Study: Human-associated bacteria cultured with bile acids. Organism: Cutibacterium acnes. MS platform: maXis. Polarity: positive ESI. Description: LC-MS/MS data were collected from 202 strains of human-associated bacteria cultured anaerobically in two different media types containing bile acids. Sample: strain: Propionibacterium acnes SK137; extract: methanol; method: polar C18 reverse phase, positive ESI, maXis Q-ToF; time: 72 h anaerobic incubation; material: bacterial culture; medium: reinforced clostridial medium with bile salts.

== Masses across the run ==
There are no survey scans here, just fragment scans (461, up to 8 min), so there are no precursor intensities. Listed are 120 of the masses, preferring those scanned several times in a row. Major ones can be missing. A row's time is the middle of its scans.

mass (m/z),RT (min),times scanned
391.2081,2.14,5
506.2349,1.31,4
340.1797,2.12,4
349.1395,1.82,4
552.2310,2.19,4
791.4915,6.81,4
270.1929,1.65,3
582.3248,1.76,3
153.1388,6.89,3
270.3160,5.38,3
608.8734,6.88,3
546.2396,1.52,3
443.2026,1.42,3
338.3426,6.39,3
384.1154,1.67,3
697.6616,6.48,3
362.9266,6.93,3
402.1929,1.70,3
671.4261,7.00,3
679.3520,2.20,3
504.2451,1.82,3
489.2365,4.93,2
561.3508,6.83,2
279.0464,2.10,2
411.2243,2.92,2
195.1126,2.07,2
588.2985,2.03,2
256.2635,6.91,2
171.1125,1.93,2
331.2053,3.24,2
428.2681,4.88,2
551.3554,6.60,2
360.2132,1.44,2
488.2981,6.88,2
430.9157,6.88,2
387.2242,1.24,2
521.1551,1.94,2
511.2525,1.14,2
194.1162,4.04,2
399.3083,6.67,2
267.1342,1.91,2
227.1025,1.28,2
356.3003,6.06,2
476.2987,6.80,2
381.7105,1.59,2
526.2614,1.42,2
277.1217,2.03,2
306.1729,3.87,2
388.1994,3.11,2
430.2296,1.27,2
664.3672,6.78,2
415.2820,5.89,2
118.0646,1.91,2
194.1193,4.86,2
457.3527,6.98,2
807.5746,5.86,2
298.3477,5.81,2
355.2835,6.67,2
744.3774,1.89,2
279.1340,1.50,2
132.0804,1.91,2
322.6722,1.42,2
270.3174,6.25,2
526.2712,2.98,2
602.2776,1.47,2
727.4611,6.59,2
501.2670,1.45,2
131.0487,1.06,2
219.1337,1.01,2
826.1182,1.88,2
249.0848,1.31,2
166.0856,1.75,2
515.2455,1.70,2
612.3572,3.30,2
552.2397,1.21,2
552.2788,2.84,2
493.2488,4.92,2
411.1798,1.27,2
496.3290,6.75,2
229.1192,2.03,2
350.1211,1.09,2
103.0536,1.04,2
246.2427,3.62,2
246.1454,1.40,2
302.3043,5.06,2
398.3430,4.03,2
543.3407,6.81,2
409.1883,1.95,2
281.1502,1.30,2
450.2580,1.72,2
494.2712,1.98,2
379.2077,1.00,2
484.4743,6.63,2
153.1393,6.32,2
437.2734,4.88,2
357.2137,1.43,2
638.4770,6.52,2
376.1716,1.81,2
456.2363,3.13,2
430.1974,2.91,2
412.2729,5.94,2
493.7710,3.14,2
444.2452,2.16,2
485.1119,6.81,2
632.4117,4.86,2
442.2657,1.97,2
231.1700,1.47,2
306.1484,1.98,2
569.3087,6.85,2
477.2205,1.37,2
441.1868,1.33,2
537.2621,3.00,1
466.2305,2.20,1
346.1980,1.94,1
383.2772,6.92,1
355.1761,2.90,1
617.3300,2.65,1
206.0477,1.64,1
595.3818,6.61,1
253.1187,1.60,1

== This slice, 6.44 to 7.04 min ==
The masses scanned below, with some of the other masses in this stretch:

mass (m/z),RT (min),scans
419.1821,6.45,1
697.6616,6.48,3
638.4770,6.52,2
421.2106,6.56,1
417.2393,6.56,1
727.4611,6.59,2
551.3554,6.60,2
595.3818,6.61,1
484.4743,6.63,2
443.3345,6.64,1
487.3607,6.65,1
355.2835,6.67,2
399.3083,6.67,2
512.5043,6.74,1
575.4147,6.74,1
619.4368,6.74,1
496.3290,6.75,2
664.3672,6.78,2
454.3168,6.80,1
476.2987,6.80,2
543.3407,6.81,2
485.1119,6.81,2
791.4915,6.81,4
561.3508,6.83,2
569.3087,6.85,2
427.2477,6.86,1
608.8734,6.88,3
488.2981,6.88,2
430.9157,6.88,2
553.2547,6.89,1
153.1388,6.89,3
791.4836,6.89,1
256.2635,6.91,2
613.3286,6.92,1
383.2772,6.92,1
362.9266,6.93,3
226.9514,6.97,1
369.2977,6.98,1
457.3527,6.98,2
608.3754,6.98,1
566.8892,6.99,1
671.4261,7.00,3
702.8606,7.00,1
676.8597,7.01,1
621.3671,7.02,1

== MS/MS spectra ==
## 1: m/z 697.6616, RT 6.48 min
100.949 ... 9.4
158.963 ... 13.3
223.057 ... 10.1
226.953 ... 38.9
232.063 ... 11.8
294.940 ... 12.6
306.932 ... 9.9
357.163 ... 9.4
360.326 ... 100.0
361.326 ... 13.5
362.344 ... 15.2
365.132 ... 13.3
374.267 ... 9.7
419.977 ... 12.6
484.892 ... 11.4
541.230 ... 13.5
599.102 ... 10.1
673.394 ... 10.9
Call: Ion formula probably C44H86N2NaO2+. This scan alone may not settle the call. Some main peaks are unassigned, so the spectrum may be mixed.

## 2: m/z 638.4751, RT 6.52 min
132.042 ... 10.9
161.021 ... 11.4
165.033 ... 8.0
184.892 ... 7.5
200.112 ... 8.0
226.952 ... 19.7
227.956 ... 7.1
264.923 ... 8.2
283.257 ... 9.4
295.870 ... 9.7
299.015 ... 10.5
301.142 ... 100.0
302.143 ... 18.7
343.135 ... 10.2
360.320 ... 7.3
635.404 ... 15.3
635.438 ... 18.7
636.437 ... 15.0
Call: Ion formula probably C33H69NO8P+. This scan alone may not settle the call. Confidence 0.78.
Fragment ions: 161.021 = C2H10O6P+

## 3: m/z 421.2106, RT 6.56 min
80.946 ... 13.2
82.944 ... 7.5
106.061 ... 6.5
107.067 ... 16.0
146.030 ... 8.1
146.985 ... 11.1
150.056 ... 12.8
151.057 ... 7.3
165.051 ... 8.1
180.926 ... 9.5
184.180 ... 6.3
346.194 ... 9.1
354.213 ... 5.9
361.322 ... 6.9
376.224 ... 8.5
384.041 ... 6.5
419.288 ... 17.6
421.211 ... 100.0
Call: Ion formula probably C23H30N2NaO4+. This scan alone may not settle the call.

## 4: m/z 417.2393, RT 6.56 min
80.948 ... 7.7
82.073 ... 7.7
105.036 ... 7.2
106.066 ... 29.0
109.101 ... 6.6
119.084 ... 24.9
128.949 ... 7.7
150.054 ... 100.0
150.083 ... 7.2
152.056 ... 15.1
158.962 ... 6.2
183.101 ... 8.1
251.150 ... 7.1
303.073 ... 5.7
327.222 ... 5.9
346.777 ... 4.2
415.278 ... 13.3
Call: Ion formula probably C23H33N2O5+. This scan alone may not settle the call. Confidence 0.78.
Fragment ions: 183.101 = C10H15O3+ | 150.054 = C8H8NO2+ | 109.101 = C8H13+ | 106.066 = C7H8N+

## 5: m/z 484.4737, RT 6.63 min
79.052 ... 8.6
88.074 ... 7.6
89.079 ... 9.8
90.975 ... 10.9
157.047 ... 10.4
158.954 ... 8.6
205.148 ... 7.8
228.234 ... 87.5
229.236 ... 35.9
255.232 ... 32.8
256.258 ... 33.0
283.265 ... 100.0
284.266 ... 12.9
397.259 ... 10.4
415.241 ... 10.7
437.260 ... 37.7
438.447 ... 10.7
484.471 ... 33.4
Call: The ion is C30H62NO3+. This scan alone may not settle the call.

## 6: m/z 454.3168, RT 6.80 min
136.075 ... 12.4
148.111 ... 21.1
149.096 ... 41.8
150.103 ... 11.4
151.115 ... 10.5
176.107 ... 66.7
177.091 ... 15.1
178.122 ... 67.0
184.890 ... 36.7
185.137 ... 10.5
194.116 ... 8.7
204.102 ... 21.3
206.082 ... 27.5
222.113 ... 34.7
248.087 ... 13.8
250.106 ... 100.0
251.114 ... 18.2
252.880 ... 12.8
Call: Ion formula probably C25H44NO6+. Another ion of the same compound would help confirm this. Confidence 0.65.
Fragment ions: 251.114 = C13H17NO4+• | 222.113 = C12H16NO3+ | 204.102 = C12H14NO2+ | 178.122 = C11H16NO+ | 177.091 = C11H13O2+ | 176.107 = C11H14NO+ | 149.096 = C10H13O+ | 136.075 = C8H10NO+

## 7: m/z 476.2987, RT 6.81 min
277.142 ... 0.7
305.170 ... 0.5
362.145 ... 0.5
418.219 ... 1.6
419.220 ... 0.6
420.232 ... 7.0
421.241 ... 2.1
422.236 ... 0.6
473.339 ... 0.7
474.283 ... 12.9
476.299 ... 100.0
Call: Ion formula probably C25H43NNaO6+. This scan alone may not settle the call.

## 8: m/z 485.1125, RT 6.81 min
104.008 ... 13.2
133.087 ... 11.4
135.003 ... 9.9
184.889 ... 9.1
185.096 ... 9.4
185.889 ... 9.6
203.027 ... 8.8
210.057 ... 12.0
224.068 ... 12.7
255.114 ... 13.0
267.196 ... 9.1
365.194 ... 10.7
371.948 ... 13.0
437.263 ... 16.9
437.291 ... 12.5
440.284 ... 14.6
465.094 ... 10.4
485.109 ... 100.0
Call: The ion is C23H21F3N2NaO3S+. Another ion of the same compound would help confirm this.

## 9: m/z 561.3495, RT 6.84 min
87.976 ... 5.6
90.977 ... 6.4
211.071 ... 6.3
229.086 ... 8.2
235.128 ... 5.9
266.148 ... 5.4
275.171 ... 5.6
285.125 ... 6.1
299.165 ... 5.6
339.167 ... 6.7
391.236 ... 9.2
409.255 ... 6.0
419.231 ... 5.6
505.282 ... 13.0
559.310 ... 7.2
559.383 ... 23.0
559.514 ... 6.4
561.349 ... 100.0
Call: Ion formula probably C29H50N2NaO7+. This scan alone may not settle the call.

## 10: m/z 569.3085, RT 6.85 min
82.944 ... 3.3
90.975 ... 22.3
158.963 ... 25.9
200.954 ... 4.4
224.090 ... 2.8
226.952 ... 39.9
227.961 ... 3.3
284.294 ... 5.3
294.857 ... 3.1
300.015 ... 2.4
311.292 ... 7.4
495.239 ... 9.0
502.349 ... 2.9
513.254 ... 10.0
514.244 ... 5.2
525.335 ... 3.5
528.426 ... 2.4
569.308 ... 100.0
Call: Ion formula probably C31H46NaO8+. This scan alone may not settle the call.

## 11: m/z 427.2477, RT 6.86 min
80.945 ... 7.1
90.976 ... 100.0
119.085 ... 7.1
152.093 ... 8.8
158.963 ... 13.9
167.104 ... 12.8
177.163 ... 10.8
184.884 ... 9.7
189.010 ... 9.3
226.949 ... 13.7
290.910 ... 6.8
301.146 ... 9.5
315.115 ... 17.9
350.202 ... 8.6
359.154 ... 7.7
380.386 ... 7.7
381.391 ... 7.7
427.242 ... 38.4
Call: Ion formula probably C24H36NaO5+. This scan alone may not settle the call. Some main peaks are unassigned, so the spectrum may be mixed.

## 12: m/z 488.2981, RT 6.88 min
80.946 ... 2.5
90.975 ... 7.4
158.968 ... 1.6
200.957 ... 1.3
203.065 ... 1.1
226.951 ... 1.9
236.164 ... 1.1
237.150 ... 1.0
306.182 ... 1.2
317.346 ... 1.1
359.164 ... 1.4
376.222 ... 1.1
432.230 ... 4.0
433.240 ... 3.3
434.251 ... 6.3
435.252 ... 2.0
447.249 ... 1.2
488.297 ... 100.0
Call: Ion formula probably C26H43NNaO6+. This scan alone may not settle the call.

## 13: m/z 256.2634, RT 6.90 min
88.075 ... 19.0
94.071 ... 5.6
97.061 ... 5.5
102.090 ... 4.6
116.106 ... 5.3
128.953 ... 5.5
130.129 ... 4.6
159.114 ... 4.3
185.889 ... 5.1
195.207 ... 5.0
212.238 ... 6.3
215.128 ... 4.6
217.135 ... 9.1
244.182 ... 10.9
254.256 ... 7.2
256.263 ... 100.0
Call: C16H34NO+; most likely C16H33NO as [M+H]+. No structure assigned.

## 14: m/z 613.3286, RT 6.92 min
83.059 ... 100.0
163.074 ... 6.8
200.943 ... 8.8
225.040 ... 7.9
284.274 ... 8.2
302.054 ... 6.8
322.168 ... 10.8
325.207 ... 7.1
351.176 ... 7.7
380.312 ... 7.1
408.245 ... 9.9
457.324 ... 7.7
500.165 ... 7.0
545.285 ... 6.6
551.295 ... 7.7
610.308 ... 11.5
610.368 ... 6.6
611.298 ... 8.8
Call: Ion formula probably C34H37N12+. This scan alone may not settle the call. Confidence 0.73.
Fragment ions: 545.285 = C31H33N10+ (C3H4N2 lost) | 83.059 = C4H7N2+

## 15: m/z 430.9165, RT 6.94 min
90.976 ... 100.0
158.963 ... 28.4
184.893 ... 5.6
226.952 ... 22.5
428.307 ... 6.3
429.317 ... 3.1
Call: Reads as salt cluster ion. Confidence 0.84.

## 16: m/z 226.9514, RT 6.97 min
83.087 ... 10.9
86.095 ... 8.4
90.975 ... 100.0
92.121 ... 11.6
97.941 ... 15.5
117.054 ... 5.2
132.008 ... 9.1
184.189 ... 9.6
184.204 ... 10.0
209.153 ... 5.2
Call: Reads as salt cluster ion. This scan alone may not settle the call. Confidence 0.95.

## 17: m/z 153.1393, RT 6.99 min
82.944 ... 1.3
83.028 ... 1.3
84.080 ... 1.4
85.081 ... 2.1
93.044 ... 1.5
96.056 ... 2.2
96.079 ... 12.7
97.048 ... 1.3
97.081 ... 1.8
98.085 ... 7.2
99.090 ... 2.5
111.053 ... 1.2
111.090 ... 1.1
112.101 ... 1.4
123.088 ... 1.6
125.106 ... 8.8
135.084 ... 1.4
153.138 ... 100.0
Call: The ion is C9H17N2+. This scan alone may not settle the call.

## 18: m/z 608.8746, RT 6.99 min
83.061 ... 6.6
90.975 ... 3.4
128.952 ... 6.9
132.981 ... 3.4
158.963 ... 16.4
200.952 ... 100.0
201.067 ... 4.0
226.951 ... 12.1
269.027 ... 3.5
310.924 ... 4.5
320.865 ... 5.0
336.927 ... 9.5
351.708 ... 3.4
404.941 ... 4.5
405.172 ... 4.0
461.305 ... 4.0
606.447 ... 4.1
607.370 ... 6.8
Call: Reads as inorganic or metal-containing ion. This scan alone may not settle the call. Confidence 0.78.

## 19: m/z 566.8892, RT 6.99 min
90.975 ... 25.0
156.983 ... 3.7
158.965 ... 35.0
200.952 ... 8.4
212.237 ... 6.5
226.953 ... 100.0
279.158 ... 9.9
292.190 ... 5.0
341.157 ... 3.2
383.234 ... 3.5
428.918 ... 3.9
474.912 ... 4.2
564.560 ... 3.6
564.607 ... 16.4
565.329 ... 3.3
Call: Reads as salt cluster ion. Confidence 0.80.

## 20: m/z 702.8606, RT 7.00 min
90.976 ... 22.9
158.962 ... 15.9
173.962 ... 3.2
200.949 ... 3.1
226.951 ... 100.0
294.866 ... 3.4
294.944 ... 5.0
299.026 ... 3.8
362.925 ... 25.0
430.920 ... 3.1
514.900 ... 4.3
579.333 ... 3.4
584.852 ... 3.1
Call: Reads as salt cluster ion. This scan alone may not settle the call. Confidence 0.79.

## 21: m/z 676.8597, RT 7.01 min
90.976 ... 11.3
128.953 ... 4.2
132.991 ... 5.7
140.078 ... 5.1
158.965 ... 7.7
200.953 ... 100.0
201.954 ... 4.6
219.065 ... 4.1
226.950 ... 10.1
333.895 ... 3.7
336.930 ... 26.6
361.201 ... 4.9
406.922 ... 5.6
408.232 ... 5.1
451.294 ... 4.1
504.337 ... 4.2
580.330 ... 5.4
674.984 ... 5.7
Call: Reads as inorganic or metal-containing ion. This scan alone may not settle the call. Confidence 0.72.

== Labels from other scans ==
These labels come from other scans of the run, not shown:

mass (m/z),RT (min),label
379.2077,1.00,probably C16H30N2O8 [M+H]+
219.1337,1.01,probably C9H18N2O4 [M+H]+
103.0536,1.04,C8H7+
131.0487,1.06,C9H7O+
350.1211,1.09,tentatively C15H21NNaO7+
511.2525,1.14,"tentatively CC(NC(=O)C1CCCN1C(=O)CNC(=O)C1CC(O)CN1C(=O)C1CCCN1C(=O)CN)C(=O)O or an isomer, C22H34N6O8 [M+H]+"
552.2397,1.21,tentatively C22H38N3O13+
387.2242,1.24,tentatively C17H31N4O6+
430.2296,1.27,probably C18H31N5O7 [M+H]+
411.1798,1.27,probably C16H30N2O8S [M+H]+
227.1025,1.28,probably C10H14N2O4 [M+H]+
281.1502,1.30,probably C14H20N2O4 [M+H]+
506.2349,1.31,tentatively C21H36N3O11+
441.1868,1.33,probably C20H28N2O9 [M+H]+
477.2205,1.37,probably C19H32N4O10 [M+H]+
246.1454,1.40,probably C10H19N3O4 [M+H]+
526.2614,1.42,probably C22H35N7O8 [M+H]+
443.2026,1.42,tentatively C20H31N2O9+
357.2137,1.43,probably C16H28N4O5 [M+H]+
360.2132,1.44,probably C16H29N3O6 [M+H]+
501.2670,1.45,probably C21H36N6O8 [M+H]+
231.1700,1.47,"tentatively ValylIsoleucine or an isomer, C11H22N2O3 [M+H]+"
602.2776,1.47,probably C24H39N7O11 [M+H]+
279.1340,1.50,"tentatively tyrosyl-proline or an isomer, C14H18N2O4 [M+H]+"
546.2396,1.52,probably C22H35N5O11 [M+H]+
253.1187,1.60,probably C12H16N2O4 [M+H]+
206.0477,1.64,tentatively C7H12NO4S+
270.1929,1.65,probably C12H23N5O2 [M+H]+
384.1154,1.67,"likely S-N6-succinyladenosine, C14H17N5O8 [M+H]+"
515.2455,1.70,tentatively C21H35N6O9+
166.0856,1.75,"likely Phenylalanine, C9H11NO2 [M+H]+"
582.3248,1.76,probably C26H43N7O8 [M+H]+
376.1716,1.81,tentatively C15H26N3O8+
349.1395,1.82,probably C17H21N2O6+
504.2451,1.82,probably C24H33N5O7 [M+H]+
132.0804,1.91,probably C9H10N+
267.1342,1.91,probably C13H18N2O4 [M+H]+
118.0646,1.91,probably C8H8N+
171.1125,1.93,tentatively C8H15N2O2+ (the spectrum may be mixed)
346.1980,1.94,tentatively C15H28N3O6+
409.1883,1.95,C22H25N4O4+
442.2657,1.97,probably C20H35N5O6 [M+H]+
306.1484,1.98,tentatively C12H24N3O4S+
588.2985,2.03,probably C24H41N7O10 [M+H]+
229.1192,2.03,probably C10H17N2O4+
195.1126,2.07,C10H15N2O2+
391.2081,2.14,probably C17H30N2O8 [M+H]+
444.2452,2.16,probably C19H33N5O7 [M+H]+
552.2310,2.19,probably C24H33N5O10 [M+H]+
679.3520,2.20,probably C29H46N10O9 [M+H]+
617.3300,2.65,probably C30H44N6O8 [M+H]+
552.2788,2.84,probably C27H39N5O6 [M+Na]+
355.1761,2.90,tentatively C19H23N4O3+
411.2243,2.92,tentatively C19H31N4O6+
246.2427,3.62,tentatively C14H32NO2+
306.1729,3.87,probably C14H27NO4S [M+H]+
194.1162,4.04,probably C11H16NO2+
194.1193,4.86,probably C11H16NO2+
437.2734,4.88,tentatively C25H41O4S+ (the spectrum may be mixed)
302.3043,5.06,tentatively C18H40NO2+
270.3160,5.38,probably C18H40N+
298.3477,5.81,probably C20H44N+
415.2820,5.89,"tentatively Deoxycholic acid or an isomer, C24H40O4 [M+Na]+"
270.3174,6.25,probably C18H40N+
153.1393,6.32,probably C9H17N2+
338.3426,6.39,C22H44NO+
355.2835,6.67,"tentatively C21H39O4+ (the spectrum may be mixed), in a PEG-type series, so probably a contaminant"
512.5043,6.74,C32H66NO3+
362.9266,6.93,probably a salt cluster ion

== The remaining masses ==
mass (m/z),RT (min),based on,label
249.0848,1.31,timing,probably [M+Na]+ of the molecule that gives 227.1025 (C10H14N2O4)
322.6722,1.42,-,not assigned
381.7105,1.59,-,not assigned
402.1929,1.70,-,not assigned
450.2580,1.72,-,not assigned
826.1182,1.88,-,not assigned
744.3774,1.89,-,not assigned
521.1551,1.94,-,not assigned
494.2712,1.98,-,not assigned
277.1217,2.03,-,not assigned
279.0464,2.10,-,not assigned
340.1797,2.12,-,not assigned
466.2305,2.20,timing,probably [M+Na]+ of the molecule that gives 444.2452 (C19H33N5O7)
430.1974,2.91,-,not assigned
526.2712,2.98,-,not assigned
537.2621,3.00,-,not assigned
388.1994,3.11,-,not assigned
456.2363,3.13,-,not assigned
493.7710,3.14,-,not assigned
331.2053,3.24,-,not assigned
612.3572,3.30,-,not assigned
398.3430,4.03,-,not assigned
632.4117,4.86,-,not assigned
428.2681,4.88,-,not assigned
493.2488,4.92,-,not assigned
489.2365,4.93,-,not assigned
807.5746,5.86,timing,probably [2M+Na]+ of the molecule that gives 415.2820 (tentatively Deoxycholic acid or an isomer)
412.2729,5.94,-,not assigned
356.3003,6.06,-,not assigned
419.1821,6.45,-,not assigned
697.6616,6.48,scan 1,tentatively C44H86N2NaO2+ (the spectrum may be mixed)
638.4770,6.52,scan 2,tentatively C33H69NO8P+
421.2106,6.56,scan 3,tentatively C23H30N2NaO4+
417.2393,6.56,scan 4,tentatively C23H33N2O5+
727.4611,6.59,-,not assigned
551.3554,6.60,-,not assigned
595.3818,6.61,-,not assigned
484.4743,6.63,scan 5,probably C30H62NO3+
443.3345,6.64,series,"probably a PEG-type polymer or detergent, one of a series 44.026 Da apart in neutral mass"
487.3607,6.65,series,"probably a PEG-type polymer or detergent, one of a series 44.026 Da apart in neutral mass"
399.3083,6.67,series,"probably a PEG-type polymer or detergent, one of a series 44.026 Da apart in neutral mass"
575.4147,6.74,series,"probably a PEG-type polymer or detergent, one of a series 44.026 Da apart in neutral mass"
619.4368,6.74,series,"probably a PEG-type polymer or detergent, one of a series 44.026 Da apart in neutral mass"
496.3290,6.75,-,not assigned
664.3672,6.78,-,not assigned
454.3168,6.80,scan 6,tentatively C25H44NO6+
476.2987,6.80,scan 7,tentatively C25H43NNaO6+
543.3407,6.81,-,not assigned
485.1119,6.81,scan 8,probably C23H21F3N2NaO3S+
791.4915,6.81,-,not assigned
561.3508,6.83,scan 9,tentatively C29H50N2NaO7+
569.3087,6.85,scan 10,tentatively C31H46NaO8+
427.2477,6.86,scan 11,tentatively C24H36NaO5+ (the spectrum may be mixed)
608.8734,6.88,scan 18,probably an inorganic or metal-containing ion
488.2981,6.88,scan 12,tentatively C26H43NNaO6+
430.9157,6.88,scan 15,probably a salt cluster ion
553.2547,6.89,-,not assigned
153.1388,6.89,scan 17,probably C9H17N2+
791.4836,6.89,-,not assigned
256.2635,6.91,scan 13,probably C16H33NO [M+H]+
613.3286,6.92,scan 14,tentatively C34H37N12+
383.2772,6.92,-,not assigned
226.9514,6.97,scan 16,probably a salt cluster ion
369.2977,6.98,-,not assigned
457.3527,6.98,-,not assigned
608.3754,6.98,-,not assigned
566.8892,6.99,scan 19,probably a salt cluster ion
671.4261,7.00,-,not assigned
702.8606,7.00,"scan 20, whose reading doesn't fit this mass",not assigned
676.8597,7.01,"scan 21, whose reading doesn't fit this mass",not assigned
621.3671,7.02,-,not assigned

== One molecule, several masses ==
- At 1.28 min, 2 masses probably come from one molecule, C10H14N2O4: 227.1025 [M+H]+ and 249.0848 [M+Na]+.
- At 2.16 min, 2 masses probably come from one molecule, C19H33N5O7: 444.2452 [M+H]+ and 466.2305 [M+Na]+.
- At 5.89 min, 2 masses probably come from one molecule, tentatively Deoxycholic acid or an isomer (C24H40O4): 415.2820 [M+Na]+ and 807.5746 [2M+Na]+.